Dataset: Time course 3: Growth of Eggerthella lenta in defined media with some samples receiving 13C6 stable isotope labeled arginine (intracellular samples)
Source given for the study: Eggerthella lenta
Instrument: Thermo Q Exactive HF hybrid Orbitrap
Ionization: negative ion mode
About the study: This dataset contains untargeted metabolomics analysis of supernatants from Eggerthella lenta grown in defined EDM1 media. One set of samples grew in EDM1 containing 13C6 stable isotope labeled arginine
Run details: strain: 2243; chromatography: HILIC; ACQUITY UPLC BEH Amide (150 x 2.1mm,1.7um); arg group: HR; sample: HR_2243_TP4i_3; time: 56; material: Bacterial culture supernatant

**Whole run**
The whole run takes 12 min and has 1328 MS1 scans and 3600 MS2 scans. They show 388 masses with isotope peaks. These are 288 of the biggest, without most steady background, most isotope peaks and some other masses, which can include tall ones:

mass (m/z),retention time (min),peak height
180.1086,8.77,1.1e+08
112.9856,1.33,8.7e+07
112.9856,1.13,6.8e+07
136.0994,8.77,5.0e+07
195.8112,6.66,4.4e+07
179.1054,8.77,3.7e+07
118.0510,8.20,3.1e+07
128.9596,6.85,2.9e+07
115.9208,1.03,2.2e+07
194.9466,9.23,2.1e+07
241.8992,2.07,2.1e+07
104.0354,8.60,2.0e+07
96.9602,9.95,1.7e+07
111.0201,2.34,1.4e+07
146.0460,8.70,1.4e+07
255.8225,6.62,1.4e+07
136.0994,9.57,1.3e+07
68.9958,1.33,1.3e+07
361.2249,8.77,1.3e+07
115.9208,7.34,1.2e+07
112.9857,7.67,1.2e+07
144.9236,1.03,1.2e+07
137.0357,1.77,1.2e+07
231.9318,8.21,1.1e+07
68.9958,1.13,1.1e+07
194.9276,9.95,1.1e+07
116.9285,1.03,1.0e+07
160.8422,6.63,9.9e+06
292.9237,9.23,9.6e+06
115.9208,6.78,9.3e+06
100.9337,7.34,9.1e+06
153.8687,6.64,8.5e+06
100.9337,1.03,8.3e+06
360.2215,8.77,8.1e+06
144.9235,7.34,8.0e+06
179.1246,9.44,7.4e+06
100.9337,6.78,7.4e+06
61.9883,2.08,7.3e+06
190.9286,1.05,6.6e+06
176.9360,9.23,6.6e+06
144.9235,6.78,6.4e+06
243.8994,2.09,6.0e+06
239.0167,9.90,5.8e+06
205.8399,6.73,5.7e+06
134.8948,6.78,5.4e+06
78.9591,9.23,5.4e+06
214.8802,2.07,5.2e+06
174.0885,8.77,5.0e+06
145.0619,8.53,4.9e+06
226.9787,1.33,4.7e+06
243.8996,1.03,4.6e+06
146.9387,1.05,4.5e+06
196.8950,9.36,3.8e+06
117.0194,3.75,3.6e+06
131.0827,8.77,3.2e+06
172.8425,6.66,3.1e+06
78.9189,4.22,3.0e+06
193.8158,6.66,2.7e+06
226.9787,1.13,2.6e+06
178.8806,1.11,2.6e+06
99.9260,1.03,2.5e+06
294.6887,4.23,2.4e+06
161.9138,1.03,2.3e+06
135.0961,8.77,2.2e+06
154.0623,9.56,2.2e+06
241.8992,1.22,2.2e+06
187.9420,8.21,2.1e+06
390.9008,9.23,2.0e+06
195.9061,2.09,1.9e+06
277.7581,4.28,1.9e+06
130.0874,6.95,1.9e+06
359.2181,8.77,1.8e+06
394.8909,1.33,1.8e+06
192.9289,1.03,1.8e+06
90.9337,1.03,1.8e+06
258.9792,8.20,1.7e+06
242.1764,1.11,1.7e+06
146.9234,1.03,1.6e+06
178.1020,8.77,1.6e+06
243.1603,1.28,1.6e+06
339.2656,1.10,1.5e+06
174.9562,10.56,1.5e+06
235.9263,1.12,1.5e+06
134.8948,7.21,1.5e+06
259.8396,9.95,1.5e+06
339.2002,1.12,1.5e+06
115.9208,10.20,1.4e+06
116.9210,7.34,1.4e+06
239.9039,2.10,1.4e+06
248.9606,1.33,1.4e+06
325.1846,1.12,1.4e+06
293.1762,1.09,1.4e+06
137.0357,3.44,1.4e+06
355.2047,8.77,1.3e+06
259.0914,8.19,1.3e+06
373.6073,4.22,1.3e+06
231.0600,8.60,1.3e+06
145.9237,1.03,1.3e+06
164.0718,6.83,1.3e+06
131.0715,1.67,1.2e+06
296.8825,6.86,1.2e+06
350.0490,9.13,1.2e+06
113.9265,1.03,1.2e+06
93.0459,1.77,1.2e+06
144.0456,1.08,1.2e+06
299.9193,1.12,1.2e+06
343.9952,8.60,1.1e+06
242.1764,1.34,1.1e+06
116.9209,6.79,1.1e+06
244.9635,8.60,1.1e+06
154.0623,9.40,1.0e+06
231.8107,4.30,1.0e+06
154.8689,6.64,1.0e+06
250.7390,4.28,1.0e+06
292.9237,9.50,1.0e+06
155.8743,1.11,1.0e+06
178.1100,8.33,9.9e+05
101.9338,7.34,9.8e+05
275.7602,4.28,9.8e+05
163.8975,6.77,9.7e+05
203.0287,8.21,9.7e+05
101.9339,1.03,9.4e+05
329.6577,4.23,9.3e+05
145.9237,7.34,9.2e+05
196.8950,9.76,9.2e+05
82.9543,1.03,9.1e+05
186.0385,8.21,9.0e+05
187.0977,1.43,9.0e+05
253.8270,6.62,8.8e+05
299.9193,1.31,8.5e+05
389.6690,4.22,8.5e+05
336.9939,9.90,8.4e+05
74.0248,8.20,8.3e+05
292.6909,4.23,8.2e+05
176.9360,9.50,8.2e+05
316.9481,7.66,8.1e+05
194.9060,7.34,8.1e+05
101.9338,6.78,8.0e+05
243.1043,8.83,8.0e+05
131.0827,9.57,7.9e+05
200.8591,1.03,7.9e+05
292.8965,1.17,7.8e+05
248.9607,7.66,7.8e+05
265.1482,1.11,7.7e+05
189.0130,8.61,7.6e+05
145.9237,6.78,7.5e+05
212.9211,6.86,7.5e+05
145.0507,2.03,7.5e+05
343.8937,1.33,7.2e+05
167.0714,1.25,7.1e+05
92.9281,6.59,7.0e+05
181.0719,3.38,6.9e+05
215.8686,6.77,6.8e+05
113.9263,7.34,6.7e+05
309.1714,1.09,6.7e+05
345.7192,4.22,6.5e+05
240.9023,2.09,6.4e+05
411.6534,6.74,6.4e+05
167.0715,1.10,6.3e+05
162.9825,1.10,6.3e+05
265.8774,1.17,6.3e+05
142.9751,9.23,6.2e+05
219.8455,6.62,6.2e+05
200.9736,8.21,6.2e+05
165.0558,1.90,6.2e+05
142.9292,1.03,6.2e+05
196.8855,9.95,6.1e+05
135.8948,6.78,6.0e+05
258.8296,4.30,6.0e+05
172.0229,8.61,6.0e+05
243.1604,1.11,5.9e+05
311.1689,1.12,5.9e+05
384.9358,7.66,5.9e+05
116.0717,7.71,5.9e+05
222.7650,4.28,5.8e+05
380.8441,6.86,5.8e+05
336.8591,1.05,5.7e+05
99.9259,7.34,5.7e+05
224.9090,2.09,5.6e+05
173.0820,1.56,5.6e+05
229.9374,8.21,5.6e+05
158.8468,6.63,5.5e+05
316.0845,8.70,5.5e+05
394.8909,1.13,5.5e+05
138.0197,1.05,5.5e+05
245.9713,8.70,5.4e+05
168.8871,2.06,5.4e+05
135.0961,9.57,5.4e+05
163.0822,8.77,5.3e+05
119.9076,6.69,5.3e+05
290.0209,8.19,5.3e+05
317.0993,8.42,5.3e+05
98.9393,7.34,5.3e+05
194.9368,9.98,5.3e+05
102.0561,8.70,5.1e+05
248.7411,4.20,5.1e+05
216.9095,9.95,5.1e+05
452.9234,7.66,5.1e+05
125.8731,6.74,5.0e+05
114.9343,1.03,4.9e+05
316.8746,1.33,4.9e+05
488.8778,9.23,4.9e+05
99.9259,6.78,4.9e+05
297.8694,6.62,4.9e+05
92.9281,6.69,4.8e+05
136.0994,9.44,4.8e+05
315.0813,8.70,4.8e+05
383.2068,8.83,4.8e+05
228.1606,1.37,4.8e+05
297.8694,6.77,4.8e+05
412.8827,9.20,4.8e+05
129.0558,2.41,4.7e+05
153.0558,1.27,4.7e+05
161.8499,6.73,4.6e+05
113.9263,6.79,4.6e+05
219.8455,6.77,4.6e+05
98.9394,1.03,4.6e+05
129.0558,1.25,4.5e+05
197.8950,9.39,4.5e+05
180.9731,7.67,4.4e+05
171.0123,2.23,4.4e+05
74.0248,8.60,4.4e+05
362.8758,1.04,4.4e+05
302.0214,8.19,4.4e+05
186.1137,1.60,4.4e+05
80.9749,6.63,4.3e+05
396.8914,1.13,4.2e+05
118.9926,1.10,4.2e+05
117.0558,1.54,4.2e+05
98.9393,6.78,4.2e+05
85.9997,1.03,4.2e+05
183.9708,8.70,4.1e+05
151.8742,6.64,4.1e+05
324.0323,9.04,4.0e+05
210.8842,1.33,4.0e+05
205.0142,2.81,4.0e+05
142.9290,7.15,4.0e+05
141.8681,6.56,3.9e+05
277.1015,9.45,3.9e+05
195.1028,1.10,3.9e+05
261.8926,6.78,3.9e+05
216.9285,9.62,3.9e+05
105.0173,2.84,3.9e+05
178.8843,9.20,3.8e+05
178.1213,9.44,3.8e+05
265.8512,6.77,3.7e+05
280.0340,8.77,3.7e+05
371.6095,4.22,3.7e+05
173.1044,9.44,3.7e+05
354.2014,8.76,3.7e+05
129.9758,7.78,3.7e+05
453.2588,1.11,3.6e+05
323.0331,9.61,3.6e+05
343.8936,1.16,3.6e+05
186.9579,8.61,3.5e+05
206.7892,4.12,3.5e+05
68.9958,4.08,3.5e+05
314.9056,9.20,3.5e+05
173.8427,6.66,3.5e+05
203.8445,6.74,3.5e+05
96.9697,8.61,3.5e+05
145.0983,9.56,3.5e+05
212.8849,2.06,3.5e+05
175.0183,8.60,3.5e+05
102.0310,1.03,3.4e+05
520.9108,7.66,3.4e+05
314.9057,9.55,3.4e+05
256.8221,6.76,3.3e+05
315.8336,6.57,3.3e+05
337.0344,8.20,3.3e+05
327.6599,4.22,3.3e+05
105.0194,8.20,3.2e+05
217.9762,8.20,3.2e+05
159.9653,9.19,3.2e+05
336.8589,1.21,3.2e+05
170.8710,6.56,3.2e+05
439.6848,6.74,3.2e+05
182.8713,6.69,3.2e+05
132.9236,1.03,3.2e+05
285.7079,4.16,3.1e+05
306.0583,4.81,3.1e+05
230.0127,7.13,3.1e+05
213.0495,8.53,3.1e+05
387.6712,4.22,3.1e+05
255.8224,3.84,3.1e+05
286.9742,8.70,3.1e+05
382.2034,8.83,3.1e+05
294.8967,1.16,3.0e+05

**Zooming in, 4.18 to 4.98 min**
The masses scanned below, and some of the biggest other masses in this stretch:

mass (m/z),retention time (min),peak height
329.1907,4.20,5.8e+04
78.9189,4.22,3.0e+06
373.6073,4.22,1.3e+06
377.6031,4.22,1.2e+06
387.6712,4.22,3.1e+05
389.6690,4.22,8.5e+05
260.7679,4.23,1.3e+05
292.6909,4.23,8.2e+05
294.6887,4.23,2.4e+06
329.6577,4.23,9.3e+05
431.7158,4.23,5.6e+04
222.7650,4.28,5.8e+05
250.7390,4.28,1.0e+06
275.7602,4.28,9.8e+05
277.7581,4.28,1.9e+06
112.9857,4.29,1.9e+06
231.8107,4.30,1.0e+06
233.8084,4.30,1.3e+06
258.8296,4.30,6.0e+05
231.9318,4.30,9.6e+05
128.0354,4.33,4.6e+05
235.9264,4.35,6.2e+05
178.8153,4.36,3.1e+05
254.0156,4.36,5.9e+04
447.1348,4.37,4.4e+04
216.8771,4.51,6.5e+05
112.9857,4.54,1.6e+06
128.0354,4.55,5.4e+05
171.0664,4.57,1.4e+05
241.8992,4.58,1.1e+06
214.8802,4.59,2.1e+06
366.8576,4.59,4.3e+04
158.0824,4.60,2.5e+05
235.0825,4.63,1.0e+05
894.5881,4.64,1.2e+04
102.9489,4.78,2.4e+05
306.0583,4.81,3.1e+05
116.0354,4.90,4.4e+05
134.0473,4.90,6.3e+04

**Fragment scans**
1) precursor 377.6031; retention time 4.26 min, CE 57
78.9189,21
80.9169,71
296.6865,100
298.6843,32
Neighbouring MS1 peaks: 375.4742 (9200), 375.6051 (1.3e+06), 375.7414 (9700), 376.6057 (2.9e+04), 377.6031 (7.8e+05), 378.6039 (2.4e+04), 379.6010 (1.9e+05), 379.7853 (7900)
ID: Likely inorganic or metal-containing ion.

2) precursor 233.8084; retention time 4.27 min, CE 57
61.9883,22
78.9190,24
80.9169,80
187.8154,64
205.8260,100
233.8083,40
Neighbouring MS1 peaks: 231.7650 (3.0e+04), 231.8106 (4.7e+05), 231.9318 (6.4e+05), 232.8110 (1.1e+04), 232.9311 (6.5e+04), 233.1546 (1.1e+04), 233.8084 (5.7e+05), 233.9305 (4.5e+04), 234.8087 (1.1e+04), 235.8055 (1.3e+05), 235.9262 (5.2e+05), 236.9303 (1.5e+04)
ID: Likely inorganic or metal-containing ion.

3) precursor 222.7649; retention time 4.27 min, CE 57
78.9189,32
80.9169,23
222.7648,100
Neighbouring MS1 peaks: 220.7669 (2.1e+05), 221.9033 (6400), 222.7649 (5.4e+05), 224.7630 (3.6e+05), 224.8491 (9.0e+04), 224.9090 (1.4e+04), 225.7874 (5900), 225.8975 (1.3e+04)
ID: Likely inorganic or metal-containing ion.

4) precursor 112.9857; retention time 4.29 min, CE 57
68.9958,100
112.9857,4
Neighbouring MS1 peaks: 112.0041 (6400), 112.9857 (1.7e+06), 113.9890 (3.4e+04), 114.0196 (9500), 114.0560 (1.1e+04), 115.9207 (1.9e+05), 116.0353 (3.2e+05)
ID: Likely Trifluoroacetic acid, O=C(O)C(F)(F)F (C2HF3O2, [M-H]-). A better scan would help confirm this.
Peak formulas, by exact mass: 112.9857: C2F3O2- precursor; 68.9958: CF3-
Structure candidates for C2HF3O2 [M-H]-, most likely first: Trifluoroacetic acid, O=C(O)C(F)(F)F: 0.76; none of these: 0.24

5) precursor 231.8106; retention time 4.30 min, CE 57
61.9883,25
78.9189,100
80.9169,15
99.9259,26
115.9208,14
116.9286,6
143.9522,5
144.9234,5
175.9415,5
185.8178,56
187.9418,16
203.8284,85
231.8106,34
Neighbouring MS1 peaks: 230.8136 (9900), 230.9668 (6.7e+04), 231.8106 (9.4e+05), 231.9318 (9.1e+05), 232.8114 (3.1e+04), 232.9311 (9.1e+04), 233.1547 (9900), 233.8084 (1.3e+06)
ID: Likely inorganic or metal-containing ion. The spectrum may be mixed.

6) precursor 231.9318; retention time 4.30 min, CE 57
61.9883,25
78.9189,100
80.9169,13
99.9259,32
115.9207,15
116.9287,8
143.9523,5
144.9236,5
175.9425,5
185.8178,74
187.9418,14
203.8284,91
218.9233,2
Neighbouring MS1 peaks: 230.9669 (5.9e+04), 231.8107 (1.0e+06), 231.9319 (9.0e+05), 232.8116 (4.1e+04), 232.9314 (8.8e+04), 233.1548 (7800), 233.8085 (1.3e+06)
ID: Likely inorganic or metal-containing ion. The spectrum may be mixed.

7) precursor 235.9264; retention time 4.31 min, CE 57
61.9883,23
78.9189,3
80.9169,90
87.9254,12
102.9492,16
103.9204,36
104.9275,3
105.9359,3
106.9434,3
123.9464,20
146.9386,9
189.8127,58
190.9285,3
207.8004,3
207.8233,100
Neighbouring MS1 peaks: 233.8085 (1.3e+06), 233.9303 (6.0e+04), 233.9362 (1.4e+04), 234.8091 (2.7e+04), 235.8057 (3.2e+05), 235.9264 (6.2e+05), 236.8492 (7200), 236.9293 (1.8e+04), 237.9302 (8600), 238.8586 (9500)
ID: Likely inorganic or metal-containing ion.

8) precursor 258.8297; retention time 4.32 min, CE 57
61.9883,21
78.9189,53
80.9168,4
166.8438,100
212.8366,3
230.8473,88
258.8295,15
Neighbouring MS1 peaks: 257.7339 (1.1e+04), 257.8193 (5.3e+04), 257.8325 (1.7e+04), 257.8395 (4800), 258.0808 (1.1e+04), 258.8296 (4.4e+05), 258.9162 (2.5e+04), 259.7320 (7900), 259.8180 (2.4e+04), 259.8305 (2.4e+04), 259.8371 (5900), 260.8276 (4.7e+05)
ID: Likely inorganic or metal-containing ion.

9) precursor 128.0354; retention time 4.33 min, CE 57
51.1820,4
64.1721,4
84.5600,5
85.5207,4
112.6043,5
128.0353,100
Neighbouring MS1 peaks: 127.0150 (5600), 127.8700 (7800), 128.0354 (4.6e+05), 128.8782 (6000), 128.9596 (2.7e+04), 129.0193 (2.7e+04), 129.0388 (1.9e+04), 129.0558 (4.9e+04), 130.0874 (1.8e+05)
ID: Best ion formula, uncertain: C5H6NO3-. A better scan would help confirm this.

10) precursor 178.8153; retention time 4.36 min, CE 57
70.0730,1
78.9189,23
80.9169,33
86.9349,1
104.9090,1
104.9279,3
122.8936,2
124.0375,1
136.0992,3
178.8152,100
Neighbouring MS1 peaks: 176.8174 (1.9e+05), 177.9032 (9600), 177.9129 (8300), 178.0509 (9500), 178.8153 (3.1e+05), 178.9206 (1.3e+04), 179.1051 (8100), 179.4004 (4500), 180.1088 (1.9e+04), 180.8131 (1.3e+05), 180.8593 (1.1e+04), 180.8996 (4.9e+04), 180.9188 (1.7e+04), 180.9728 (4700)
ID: Likely inorganic or metal-containing ion.

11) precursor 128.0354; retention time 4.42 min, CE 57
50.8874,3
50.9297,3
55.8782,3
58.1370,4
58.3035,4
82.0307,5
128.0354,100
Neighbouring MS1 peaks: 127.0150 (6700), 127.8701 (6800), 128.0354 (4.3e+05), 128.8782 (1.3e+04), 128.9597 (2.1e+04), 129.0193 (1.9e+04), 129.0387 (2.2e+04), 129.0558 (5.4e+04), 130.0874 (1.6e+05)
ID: Composition C5H6NO3-; not identified further. A better scan would help confirm this.

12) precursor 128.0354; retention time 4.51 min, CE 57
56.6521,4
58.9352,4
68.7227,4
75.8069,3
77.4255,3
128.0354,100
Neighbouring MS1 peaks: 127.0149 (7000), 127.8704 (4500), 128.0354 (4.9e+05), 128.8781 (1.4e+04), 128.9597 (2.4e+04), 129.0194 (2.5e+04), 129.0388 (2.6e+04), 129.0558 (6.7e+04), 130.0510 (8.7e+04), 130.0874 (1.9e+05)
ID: Composition C5H6NO3-; not identified further. A better scan would help confirm this.

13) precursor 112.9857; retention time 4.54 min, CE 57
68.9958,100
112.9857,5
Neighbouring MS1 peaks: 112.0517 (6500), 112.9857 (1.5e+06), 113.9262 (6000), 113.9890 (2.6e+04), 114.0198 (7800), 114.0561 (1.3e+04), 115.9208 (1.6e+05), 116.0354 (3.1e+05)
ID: Likely Trifluoroacetic acid, O=C(O)C(F)(F)F (C2HF3O2, [M-H]-). A better scan would help confirm this.
Peak formulas, by exact mass: 112.9857: C2F3O2- precursor; 68.9958: CF3-
Structure candidates for C2HF3O2 [M-H]-, most likely first: Trifluoroacetic acid, O=C(O)C(F)(F)F: 0.76; none of these: 0.24

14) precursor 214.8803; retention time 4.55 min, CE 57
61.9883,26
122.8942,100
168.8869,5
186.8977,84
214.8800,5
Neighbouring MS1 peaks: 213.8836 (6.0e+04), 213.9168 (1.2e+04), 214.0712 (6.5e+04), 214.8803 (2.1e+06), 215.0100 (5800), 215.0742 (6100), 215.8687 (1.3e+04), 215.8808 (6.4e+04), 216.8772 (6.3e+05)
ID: Likely inorganic or metal-containing ion.

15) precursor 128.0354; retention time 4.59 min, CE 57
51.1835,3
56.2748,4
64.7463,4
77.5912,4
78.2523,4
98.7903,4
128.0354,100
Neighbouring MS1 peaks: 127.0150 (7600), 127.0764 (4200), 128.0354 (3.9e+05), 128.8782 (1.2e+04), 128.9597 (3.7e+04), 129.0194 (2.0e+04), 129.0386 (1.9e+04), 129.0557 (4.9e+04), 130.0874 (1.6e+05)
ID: Best ion formula, uncertain: C5H6NO3-. A better scan would help confirm this.

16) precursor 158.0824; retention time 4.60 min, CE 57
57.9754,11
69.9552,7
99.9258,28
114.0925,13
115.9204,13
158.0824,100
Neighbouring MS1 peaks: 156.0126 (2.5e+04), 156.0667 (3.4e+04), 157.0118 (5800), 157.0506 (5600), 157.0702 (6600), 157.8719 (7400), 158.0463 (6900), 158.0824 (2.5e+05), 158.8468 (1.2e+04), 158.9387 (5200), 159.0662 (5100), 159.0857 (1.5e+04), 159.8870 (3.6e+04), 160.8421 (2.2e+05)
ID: Composition C7H12NO3-; not identified further. A better scan would help confirm this.

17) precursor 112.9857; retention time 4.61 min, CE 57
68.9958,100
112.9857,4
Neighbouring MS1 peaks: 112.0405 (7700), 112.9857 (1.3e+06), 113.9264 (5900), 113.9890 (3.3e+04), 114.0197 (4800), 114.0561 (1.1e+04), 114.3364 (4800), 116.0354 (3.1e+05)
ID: Likely Trifluoroacetic acid, O=C(O)C(F)(F)F (C2HF3O2, [M-H]-). A better scan would help confirm this.
Peak formulas, by exact mass: 112.9857: C2F3O2- precursor; 68.9958: CF3-
Structure candidates for C2HF3O2 [M-H]-, most likely first: Trifluoroacetic acid, O=C(O)C(F)(F)F: 0.76; none of these: 0.24

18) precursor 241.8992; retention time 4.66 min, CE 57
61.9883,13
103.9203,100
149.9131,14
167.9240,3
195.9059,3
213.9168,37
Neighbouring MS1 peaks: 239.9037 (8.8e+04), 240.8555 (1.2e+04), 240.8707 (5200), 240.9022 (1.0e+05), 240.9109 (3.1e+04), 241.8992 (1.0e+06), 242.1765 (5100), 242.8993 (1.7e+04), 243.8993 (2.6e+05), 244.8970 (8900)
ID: Likely inorganic or metal-containing ion.

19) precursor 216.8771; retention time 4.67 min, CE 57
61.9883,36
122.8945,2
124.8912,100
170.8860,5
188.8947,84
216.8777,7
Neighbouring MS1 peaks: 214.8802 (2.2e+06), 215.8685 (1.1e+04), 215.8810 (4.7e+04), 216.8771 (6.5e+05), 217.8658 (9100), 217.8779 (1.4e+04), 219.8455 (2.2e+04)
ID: Likely inorganic or metal-containing ion.

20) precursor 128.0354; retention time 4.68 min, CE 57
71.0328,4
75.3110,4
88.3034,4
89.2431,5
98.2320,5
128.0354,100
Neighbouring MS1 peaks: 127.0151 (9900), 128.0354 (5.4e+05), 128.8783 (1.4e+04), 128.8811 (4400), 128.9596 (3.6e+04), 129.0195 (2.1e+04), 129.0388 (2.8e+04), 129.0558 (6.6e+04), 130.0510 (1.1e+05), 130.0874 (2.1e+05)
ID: Composition C5H6NO3-; not identified further. A better scan would help confirm this.

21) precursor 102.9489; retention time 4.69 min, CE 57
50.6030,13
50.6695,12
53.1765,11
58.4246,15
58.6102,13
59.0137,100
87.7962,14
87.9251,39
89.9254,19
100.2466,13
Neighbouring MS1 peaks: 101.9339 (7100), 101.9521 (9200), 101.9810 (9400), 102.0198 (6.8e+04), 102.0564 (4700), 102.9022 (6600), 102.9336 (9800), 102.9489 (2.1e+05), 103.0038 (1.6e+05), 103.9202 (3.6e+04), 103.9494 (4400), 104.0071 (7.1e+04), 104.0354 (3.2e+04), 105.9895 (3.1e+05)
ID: Likely inorganic or metal-containing ion. A better scan would help confirm this.

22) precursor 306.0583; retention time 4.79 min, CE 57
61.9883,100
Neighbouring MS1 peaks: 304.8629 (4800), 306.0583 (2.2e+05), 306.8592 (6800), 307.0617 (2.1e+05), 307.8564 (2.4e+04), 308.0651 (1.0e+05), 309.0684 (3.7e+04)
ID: No formula scored well. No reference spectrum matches.

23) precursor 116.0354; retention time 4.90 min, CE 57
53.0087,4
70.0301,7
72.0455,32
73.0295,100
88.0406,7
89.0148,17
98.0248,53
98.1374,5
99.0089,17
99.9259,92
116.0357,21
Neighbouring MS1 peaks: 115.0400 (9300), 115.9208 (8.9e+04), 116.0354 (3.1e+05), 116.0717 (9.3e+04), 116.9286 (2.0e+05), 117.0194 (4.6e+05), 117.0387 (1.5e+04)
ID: Composition C4H6NO3-; not identified further.
Peak formulas, by exact mass: 116.0357: C4H6NO3- precursor; 99.0089: C4H3O3-; 98.0248: C4H4NO2-; 88.0406: C3H6NO2-; 73.0295: C3H5O2-; 72.0455: C3H6NO-; 70.0301: C3H4NO-

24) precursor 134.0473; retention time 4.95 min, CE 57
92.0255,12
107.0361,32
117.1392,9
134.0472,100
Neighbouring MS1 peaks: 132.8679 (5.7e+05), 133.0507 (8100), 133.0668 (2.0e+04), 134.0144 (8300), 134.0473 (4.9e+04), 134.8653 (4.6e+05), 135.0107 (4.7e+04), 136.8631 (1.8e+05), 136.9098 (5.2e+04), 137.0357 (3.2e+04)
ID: Composition C5H4N5-; not identified further.
Peak formulas, by exact mass: 134.0472: C5H4N5- precursor; 107.0361: C4H3N4-; 92.0255: C4H2N3-

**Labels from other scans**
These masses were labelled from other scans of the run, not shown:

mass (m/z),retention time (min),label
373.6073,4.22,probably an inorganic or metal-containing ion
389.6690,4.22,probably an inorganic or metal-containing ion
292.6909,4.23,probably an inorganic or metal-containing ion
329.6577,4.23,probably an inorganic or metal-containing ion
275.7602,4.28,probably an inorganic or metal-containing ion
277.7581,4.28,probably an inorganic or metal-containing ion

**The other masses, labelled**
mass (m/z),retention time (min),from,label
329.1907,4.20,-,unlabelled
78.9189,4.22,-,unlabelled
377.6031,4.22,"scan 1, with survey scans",probably an isotope peak of 375.6051
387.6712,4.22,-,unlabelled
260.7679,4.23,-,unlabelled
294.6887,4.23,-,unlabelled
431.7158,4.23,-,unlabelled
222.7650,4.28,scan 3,probably an inorganic or metal-containing ion
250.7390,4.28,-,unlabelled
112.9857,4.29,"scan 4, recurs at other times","likely Trifluoroacetic acid, C2HF3O2 [M-H]-, usually a lab contaminant (perhaps background, or a peak's tail)"
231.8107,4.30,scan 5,probably an inorganic or metal-containing ion
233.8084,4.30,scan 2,probably an inorganic or metal-containing ion
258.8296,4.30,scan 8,probably an inorganic or metal-containing ion
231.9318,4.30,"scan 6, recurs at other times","probably an inorganic or metal-containing ion (perhaps background, or a peak's tail)"
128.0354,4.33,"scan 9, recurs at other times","tentatively C5H6NO3- (perhaps background, or a peak's tail)"
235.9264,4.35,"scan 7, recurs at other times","probably an inorganic or metal-containing ion (perhaps background, or a peak's tail)"
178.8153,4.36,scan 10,probably an inorganic or metal-containing ion
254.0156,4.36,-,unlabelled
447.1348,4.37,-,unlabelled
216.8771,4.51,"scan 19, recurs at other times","probably an inorganic or metal-containing ion (perhaps background, or a peak's tail)"
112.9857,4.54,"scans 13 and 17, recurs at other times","likely Trifluoroacetic acid, C2HF3O2 [M-H]-, usually a lab contaminant (perhaps background, or a peak's tail)"
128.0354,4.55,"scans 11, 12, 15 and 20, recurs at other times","probably C5H6NO3- (perhaps background, or a peak's tail)"
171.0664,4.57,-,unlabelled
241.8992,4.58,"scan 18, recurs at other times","probably an inorganic or metal-containing ion (perhaps background, or a peak's tail)"
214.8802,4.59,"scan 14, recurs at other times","probably an inorganic or metal-containing ion (perhaps background, or a peak's tail)"
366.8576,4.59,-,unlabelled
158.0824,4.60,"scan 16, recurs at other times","probably C7H12NO3- (perhaps background, or a peak's tail)"
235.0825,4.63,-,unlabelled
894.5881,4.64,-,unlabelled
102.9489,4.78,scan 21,probably an inorganic or metal-containing ion
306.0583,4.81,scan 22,unlabelled
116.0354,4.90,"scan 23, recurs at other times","C4H6NO3- (perhaps background, or a peak's tail)"
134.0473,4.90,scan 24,C5H4N5-